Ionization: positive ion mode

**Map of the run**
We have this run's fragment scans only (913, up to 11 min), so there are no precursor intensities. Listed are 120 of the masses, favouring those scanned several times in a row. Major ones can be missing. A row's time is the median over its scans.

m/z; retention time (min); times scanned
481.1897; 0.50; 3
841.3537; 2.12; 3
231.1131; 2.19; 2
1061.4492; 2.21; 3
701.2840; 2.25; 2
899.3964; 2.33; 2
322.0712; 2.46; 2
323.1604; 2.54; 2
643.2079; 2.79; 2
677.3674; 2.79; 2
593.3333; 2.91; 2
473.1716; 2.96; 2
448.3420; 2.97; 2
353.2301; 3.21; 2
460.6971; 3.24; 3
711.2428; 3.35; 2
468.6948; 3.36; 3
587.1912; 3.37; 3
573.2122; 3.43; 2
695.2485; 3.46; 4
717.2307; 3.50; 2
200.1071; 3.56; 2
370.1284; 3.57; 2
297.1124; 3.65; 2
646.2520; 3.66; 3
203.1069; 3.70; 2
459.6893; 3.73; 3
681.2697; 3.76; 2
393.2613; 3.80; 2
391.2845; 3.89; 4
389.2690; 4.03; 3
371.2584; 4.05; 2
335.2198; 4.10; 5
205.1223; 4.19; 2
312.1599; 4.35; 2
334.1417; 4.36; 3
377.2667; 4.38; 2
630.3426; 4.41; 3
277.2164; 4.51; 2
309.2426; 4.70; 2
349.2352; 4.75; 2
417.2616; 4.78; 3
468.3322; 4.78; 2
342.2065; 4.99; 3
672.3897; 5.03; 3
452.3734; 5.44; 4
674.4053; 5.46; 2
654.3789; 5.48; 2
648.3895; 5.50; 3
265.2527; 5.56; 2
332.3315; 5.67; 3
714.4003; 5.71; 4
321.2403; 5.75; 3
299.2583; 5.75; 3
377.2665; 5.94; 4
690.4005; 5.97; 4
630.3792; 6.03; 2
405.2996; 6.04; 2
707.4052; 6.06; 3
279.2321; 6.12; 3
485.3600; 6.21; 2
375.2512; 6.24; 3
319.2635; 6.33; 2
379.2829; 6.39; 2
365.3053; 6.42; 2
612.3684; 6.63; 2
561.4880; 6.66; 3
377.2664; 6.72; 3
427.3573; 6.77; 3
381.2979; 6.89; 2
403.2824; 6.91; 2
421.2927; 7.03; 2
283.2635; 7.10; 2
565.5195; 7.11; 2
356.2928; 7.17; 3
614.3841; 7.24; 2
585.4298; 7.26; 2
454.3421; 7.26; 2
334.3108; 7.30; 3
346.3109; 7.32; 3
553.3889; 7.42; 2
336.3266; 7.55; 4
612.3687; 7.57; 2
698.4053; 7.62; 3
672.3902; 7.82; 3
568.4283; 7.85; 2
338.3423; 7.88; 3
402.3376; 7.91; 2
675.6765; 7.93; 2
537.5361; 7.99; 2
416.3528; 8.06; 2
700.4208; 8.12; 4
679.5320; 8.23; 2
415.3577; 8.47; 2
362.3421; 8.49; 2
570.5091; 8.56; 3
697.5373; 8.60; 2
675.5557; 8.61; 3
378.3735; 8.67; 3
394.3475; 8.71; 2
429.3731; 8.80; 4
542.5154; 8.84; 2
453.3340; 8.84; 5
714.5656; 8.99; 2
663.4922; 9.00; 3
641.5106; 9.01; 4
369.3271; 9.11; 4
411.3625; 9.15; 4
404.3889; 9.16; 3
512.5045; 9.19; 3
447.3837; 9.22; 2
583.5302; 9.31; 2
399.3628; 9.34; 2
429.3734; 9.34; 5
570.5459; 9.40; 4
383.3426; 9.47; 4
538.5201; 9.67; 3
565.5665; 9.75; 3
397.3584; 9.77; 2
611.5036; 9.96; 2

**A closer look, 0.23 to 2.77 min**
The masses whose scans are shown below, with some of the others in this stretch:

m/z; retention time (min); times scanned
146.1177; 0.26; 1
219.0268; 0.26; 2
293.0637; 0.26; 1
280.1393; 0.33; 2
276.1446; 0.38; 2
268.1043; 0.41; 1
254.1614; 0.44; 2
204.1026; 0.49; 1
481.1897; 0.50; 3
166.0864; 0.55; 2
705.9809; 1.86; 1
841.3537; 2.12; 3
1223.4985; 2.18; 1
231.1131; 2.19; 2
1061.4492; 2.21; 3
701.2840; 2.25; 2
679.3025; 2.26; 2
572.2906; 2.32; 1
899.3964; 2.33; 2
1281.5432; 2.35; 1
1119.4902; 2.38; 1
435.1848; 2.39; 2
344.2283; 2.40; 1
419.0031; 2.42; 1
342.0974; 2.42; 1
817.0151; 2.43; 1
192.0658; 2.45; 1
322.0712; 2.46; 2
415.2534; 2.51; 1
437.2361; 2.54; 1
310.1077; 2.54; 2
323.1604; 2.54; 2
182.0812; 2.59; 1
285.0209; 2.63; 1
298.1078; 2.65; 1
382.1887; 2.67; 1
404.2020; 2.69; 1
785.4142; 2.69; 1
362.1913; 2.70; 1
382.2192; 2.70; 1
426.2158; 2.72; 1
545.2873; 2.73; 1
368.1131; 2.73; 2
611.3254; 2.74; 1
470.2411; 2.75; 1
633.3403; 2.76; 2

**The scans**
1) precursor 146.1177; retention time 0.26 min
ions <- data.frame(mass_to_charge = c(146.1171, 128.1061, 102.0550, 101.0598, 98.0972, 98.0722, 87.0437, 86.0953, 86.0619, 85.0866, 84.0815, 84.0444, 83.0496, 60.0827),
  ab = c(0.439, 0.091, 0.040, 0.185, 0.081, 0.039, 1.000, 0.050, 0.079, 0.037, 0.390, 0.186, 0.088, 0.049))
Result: Ion formula C7H16NO2+; adduct and structure open.
Peaks:
  m/z 83.0496 C5H7O+
  m/z 84.0444 C4H6NO+
  m/z 84.0815 C5H10N+ loss of C2H6O2
  m/z 87.0437 C4H7O2+ loss of C3H9N
  m/z 98.0972 C6H12N+ loss of CH4O2
  m/z 101.0598 C5H9O2+ loss of C2H7N
  m/z 102.0550 C4H8NO2+ loss of C3H8
  m/z 146.1171 C7H16NO2+ precursor

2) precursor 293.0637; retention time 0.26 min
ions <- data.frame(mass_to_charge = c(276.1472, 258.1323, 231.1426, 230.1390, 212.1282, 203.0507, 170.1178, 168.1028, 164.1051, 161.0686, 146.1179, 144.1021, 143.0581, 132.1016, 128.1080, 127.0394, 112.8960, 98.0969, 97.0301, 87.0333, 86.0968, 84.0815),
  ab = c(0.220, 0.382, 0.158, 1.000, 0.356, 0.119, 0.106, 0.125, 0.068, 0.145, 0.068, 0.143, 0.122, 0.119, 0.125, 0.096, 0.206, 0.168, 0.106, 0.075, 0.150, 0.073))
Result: Low-mass fragments fit 144.1021 C7H14NO2+, 132.1016 C6H14NO2+, 127.0394 C6H7O3+, 86.0968 C5H12N+.

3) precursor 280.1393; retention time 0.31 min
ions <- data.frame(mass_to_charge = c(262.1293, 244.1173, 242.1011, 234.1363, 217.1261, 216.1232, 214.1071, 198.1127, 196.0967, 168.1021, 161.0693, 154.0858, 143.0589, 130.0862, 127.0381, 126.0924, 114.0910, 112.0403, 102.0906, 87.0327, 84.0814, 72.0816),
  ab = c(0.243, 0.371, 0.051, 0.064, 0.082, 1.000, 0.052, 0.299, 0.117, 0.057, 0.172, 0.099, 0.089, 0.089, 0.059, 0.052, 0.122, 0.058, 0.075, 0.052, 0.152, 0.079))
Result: Likely formula C11H21NO7 ([M+H]+, ion C11H22NO7+). Likely class: Carboxylic acids and derivatives.
Candidates for C11H21NO7 [M+H]+, with the chance of each:
  CC(C)C(NCC(=O)C(O)C(O)C(O)CO)C(=O)O: 22%
  N-(1-Deoxy-1-fructosyl)valine, CC(C)C(NCC1(O)OC(CO)C(O)C1O)C(=O)O: 20%
  N-(1-deoxy-fructopyranos-1-yl)-valine betaine, CC(C)C(NCC1(O)OCC(O)C(O)C1O)C(=O)O: 19%
  CC(C)C(NC(C=O)C(O)C(O)C(O)CO)C(=O)O: 8%
  not listed: 31%
Peaks:
  m/z 72.0816 C4H10N+
  m/z 84.0814 C5H10N+ loss of C6H12O7
  m/z 102.0906 C5H12NO+ loss of C6H10O6
  m/z 112.0403 C5H6NO2+
  m/z 114.0910 C6H12NO+ loss of C5H10O6
  m/z 126.0924 C7H12NO+ loss of C4H10O6
  m/z 130.0862 C6H12NO2+ loss of C5H10O5
  m/z 154.0858 C8H12NO2+
  m/z 168.1021 C9H14NO2+
  m/z 196.0967 C10H14NO3+
  m/z 198.1127 C10H16NO3+
  m/z 214.1071 C10H16NO4+
  m/z 216.1232 C10H18NO4+ loss of CH2O2 + H2O
  m/z 244.1173 C11H18NO5+ loss of 2 H2O
  m/z 262.1293 C11H20NO6+ loss of H2O

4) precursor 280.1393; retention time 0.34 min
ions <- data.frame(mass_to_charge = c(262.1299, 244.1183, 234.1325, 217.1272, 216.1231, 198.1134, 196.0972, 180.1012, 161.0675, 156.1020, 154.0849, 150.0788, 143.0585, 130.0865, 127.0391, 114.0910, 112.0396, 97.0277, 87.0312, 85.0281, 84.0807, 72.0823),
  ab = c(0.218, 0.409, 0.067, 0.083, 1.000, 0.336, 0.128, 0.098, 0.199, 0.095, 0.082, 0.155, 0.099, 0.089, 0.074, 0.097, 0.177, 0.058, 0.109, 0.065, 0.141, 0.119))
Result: Likely formula C11H21NO7 ([M+H]+, ion C11H22NO7+). Likely class: Carboxylic acids and derivatives.
Candidates for C11H21NO7 [M+H]+, with the chance of each:
  CC(C)C(NCC(=O)C(O)C(O)C(O)CO)C(=O)O: 22%
  N-(1-Deoxy-1-fructosyl)valine, CC(C)C(NCC1(O)OC(CO)C(O)C1O)C(=O)O: 20%
  N-(1-deoxy-fructopyranos-1-yl)-valine betaine, CC(C)C(NCC1(O)OCC(O)C(O)C1O)C(=O)O: 19%
  CC(C)C(NC(C=O)C(O)C(O)C(O)CO)C(=O)O: 8%
  not listed: 31%
Peaks:
  m/z 84.0807 C5H10N+ loss of C6H12O7
  m/z 85.0281 C4H5O2+ loss of C7H17NO5
  m/z 97.0277 C5H5O2+
  m/z 112.0396 C5H6NO2+
  m/z 114.0910 C6H12NO+ loss of C5H10O6
  m/z 127.0391 C6H7O3+
  m/z 130.0865 C6H12NO2+ loss of C5H10O5
  m/z 156.1020 C8H14NO2+ loss of C3H8O5
  m/z 180.1012 C10H14NO2+
  m/z 196.0972 C10H14NO3+
  m/z 198.1134 C10H16NO3+
  m/z 216.1231 C10H18NO4+ loss of CH2O2 + H2O
  m/z 244.1183 C11H18NO5+ loss of 2 H2O

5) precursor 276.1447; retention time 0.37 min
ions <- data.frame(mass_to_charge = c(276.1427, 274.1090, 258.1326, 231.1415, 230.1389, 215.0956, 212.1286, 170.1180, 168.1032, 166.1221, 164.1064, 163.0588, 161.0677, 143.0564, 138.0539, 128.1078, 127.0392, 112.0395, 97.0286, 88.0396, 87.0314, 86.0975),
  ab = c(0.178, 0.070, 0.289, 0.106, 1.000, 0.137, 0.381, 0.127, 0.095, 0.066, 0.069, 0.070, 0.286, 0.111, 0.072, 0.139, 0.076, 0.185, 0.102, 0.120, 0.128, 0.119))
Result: Ion formula C12H22NO6+; adduct and structure open. Likely class: Carboxylic acids and derivatives.
Candidates for C12H23NO7 [M+H-H2O]+, with the chance of each:
  CC(C)CC(NCC(=O)C(O)C(O)C(O)CO)C(=O)O: 18%
  CC(C)CC(NC(C=O)C(O)C(O)C(O)CO)C(=O)O: 16%
  not listed: 66%
Peaks:
  m/z 86.0975 C5H12N+ loss of C7H10O6
  m/z 88.0396 C3H6NO2+ loss of C9H16O4
  m/z 97.0286 C5H5O2+ loss of C7H17NO4
  m/z 112.0395 C5H6NO2+ loss of C7H16O4
  m/z 127.0392 C6H7O3+ loss of C6H15NO3
  m/z 128.1078 C7H14NO+ loss of C5H8O5
  m/z 164.1064 C10H14NO+
  m/z 166.1221 C10H16NO+ loss of C2H6O5
  m/z 170.1180 C9H16NO2+ loss of C3H6O4
  m/z 212.1286 C11H18NO3+ loss of CH2O2 + H2O
  m/z 230.1389 C11H20NO4+ loss of CH2O2
  m/z 276.1427 C12H22NO6+ precursor

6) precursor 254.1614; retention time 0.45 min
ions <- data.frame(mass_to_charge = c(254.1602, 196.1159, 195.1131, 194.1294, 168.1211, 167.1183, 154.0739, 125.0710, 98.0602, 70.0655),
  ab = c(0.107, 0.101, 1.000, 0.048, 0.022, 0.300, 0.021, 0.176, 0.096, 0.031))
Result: Ion formula C11H20N5O2+; adduct and structure open. Likely class: Carboxylic acids and derivatives.
Peaks:
  m/z 98.0602 C5H8NO+ loss of C6H12N4O
  m/z 125.0710 C6H9N2O+ loss of C5H11N3O
  m/z 167.1183 C9H15N2O+ loss of C2H5N3O
  m/z 194.1294 C10H16N3O+ loss of CH4N2O
  m/z 195.1131 C10H15N2O2+ loss of CH5N3
  m/z 254.1602 C11H20N5O2+ precursor

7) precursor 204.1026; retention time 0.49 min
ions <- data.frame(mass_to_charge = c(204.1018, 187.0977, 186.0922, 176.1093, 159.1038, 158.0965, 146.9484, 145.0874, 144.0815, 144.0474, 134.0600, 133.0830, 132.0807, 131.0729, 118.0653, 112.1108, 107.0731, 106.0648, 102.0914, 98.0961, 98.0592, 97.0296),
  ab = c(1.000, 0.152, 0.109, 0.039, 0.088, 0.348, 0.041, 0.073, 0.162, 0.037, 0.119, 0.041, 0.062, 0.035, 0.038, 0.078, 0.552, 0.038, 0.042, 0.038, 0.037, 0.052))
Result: Ion formula C12H14NO2+; adduct and structure open.
Candidates for C12H13NO2 [M+H]+, with the chance of each:
  Cc1ccc(Cc2ccc(CO)o2)cn1 (in silico): 11%
  not listed: 89%
Peaks:
  m/z 98.0592 C5H8NO+ loss of C7H6O
  m/z 106.0648 C7H8N+ loss of C5H6O2
  m/z 107.0731 C7H9N+•
  m/z 118.0653 C8H8N+ loss of C4H6O2
  m/z 132.0807 C9H10N+ loss of C3H4O2
  m/z 134.0600 C8H8NO+ loss of C4H6O
  m/z 144.0815 C10H10N+ loss of C2H4O2
  m/z 158.0965 C11H12N+ loss of CH2O2
  m/z 159.1038 C11H13N+•
  m/z 186.0922 C12H12NO+ loss of H2O
  m/z 204.1018 C12H14NO2+ precursor

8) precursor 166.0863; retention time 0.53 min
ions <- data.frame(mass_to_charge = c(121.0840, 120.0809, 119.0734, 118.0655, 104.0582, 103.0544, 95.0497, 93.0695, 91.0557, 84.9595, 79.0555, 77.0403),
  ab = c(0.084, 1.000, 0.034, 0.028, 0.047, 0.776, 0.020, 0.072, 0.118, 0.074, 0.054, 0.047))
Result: [M+H]+, C9H11NO2, NC(Cc1ccccc1)C(=O)O, Phenylalanine [level 2]. Compound class: Organic acids and derivatives / Carboxylic acids and derivatives.
Peaks:
  m/z 93.0695 C7H9+ loss of C2H3NO2
  m/z 95.0497 C6H7O+ loss of C3H5NO
  m/z 103.0544 C8H7+ loss of CH5NO2
  m/z 118.0655 C8H8N+ loss of CH4O2
  m/z 120.0809 C8H10N+ phenylalanine immonium

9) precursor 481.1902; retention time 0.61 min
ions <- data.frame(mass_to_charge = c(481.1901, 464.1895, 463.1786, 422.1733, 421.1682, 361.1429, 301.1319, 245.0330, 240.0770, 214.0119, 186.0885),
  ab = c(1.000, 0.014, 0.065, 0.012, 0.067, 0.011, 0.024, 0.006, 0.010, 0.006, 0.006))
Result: Likely formula C18H34O13 ([M+Na]+, ion C18H34NaO13+).
Peaks:
  m/z 421.1682 C16H30NaO11+ loss of C2H4O2
  m/z 463.1786 C18H32NaO12+ loss of H2O
  m/z 481.1901 C18H34NaO13+ precursor

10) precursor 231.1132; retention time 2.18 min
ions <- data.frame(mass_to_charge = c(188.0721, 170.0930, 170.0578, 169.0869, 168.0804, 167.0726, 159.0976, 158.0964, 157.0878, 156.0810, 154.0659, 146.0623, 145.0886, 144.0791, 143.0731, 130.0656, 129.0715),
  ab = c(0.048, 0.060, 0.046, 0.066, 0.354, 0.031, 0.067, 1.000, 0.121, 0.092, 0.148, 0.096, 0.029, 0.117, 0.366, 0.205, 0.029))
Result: [M+H]+, C13H14N2O2, O=C(O)C1Cc2c([nH]c3ccccc23)C(C)N1, Tetrahydroharman-3-carboxylic acid [level 2]. Compound class: Alkaloids and derivatives / Harmala alkaloids.
Peaks:
  m/z 130.0656 C9H8N+ indolylmethyl (quinolinium)
  m/z 143.0731 C10H9N+•
  m/z 154.0659 C11H8N+ loss of C2H7NO2
  m/z 156.0810 C11H10N+ loss of C2H5NO2
  m/z 158.0964 C11H12N+ loss of C2H3NO2
  m/z 168.0804 C12H10N+ loss of CH5NO2

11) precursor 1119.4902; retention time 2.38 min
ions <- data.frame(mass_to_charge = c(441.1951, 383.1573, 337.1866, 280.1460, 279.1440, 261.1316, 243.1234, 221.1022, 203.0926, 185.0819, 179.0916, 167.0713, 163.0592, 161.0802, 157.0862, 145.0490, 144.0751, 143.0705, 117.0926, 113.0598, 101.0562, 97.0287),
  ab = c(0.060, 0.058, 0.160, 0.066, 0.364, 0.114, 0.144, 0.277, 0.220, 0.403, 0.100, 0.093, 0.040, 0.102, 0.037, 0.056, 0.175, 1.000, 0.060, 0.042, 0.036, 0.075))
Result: Low-mass fragments fit 143.0705 C7H11O3+, 97.0287 C5H5O2+.

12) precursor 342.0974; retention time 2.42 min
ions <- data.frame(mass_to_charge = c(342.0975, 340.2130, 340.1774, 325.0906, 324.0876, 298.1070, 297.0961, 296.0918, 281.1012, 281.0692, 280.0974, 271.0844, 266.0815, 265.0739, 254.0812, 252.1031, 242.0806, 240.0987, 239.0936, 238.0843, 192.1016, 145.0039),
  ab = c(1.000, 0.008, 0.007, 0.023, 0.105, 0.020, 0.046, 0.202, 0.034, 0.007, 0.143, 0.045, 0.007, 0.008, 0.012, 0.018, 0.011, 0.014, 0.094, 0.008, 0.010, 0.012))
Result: Ion formula C18H16NO6+; adduct and structure open.
Peaks:
  m/z 239.0936 C15H13NO2+•
  m/z 242.0806 C14H12NO3+ loss of C4H4O3
  m/z 252.1031 C16H14NO2+ loss of C2H2O4
  m/z 254.0812 C15H12NO3+ loss of C3H4O3
  m/z 271.0844 C15H13NO4+•
  m/z 280.0974 C17H14NO3+ loss of CH2O3
  m/z 296.0918 C17H14NO4+ loss of CH2O2
  m/z 298.1070 C17H16NO4+ loss of CO2
  m/z 324.0876 C18H14NO5+ loss of H2O
  m/z 342.0975 C18H16NO6+ precursor

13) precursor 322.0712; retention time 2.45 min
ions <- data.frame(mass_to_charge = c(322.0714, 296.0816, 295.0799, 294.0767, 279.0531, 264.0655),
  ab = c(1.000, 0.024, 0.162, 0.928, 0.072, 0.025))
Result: Ion formula C18H12NO5+; adduct and structure open.
Peaks:
  m/z 294.0767 C17H12NO4+ loss of CO
  m/z 322.0714 C18H12NO5+ precursor

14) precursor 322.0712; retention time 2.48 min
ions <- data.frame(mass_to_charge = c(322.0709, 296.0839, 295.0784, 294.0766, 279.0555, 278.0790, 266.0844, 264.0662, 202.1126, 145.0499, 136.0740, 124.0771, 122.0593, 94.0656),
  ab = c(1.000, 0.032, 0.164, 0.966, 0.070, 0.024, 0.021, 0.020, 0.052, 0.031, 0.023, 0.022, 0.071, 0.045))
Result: Likely formula C18H11NO5 ([M+H]+, ion C18H12NO5+).
Peaks:
  m/z 294.0766 C17H12NO4+ loss of CO
  m/z 322.0709 C18H12NO5+ precursor

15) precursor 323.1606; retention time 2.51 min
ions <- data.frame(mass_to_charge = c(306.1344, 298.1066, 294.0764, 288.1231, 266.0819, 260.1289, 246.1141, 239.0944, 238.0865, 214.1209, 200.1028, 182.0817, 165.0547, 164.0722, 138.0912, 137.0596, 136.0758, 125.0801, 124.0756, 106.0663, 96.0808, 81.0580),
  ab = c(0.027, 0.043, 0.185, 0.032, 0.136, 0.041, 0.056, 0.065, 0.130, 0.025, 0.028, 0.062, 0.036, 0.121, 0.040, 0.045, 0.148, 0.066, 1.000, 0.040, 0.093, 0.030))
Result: Ion formula C16H23N2O5+; adduct and structure open.
Peaks:
  m/z 96.0808 C6H10N+
  m/z 124.0756 C7H10NO+ loss of C9H13NO4
  m/z 136.0758 C8H10NO+ loss of C8H13NO4
  m/z 137.0596 C8H9O2+ loss of C8H14N2O3
  m/z 182.0817 C9H12NO3+ loss of C7H11NO2
  m/z 238.0865 C15H12NO2+
  m/z 260.1289 C15H18NO3+ loss of CH5NO2

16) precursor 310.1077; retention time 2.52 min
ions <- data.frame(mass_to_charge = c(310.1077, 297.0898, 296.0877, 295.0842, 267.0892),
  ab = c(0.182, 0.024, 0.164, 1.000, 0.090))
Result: Likely formula C18H15NO4 ([M+H]+, ion C18H16NO4+).
Peaks:
  m/z 295.0842 C17H13NO4+•
  m/z 310.1077 C18H16NO4+ precursor

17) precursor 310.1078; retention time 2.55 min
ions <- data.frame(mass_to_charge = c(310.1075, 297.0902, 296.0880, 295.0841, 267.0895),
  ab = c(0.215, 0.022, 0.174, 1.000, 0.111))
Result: Likely formula C18H15NO4 ([M+H]+, ion C18H16NO4+).
Peaks:
  m/z 267.0895 C16H13NO3+•
  m/z 295.0841 C17H13NO4+•
  m/z 310.1075 C18H16NO4+ precursor

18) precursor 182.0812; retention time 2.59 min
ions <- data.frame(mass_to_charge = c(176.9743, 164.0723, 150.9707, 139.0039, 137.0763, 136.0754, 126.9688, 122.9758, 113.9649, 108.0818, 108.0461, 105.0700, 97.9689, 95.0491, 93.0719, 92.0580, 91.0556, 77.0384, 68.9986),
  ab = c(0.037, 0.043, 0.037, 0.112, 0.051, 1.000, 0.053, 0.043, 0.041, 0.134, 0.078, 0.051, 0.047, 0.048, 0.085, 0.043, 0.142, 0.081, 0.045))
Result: Ion formula C9H12NO3+; adduct and structure open.
Peaks:
  m/z 77.0384 C6H5+ loss of C3H7NO3
  m/z 95.0491 C6H7O+ loss of C3H5NO2
  m/z 105.0700 C8H9+ loss of CH3NO3
  m/z 108.0818 C7H10N+ loss of C2H2O3
  m/z 136.0754 C8H10NO+ loss of CH2O2

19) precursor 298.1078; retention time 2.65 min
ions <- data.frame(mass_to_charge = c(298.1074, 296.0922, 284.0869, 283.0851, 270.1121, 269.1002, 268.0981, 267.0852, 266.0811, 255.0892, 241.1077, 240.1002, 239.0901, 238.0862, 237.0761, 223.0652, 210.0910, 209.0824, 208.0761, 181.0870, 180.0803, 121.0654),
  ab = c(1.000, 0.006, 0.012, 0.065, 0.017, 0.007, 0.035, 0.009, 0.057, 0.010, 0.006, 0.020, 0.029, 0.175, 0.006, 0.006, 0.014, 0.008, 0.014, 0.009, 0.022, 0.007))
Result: Best ion formula, uncertain: C17H16NO4+.
Peaks:
  m/z 121.0654 C8H9O+ loss of C9H7NO3
  m/z 180.0803 C13H10N+ loss of C4H6O4
  m/z 208.0761 C14H10NO+ loss of C3H6O3
  m/z 210.0910 C14H12NO+ loss of C3H4O3
  m/z 238.0862 C15H12NO2+ loss of C2H4O2
  m/z 266.0811 C16H12NO3+ loss of CH4O
  m/z 268.0981 C16H14NO3+ loss of CH2O
  m/z 270.1121 C16H16NO3+ loss of CO
  m/z 283.0851 C16H13NO4+•
  m/z 298.1074 C17H16NO4+ precursor

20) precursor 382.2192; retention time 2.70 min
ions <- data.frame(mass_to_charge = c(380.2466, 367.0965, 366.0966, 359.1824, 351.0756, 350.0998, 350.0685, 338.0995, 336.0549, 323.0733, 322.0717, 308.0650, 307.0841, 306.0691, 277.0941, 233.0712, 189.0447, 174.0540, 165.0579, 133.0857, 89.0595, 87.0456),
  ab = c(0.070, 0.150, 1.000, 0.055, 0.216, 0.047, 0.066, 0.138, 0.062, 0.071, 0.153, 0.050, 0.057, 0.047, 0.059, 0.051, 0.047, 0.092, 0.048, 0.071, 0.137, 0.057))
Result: Low-mass fragments fit 133.0857 C6H13O3+, 89.0595 C4H9O2+.

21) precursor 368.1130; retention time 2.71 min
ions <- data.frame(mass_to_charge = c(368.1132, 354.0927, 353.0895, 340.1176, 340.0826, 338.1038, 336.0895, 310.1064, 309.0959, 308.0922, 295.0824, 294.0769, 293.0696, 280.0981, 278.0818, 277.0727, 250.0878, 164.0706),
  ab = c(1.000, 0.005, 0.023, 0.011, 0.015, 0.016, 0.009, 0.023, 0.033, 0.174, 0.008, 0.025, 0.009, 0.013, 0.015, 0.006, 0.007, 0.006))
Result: Ion formula C20H18NO6+; adduct and structure open.
Peaks:
  m/z 278.0818 C17H12NO3+ loss of C3H6O3
  m/z 280.0981 C17H14NO3+ loss of C3H4O3
  m/z 294.0769 C17H12NO4+ loss of C3H6O2
  m/z 308.0922 C18H14NO4+ loss of C2H4O2
  m/z 338.1038 C19H16NO5+ loss of CH2O
  m/z 340.0826 C18H14NO6+ loss of C2H4
  m/z 340.1176 C19H18NO5+ loss of CO
  m/z 353.0895 C19H15NO6+•
  m/z 368.1132 C20H18NO6+ precursor

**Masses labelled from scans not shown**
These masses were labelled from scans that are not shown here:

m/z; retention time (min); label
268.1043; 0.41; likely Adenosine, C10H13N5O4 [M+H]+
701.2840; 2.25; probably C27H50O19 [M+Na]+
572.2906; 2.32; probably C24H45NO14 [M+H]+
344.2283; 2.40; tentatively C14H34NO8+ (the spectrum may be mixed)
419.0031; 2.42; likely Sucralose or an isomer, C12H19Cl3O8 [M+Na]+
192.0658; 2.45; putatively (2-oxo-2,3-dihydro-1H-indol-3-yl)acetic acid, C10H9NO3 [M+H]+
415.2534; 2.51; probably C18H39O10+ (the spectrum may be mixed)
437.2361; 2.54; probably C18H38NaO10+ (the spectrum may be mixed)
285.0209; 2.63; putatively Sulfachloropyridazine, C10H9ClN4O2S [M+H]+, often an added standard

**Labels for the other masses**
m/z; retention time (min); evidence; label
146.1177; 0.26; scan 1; C7H16NO2+
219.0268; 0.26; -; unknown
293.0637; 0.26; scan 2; unknown
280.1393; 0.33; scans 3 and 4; probably C11H21NO7 [M+H]+
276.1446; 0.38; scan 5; C12H22NO6+
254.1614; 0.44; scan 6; C11H20N5O2+
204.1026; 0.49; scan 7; C12H14NO2+
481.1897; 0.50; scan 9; probably C18H34O13 [M+Na]+
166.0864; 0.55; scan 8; putatively Phenylalanine, C9H11NO2 [M+H]+
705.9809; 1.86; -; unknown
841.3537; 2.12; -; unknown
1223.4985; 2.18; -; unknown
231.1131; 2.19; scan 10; putatively Tetrahydroharman-3-carboxylic acid, C13H14N2O2 [M+H]+
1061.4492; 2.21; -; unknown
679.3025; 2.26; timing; probably [M+H]+ of the molecule that gives 701.2840 (C27H50O19)
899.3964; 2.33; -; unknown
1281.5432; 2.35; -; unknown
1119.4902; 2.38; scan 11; unknown
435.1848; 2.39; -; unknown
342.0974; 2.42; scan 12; C18H16NO6+
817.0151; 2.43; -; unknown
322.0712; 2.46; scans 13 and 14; probably C18H11NO5 [M+H]+
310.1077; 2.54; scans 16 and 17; probably C18H15NO4 [M+H]+
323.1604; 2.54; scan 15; C16H23N2O5+
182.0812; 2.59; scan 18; C9H12NO3+
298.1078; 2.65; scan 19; tentatively C17H16NO4+
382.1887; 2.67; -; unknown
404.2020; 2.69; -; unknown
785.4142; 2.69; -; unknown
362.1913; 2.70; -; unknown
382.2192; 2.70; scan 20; unknown
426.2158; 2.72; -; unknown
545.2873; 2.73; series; probably a PEG-type polymer or detergent, one of a series with steps of C2H4O
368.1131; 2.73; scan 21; C20H18NO6+
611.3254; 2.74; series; probably a PEG-type polymer or detergent, one of a series with steps of C2H4O
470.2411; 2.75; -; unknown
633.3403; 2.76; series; probably a PEG-type polymer or detergent, one of a series with steps of C2H4O

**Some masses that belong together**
- At 2.25 min, 2 masses probably come from one molecule, C27H50O19: 701.2840 [M+Na]+ and 679.3025 [M+H]+.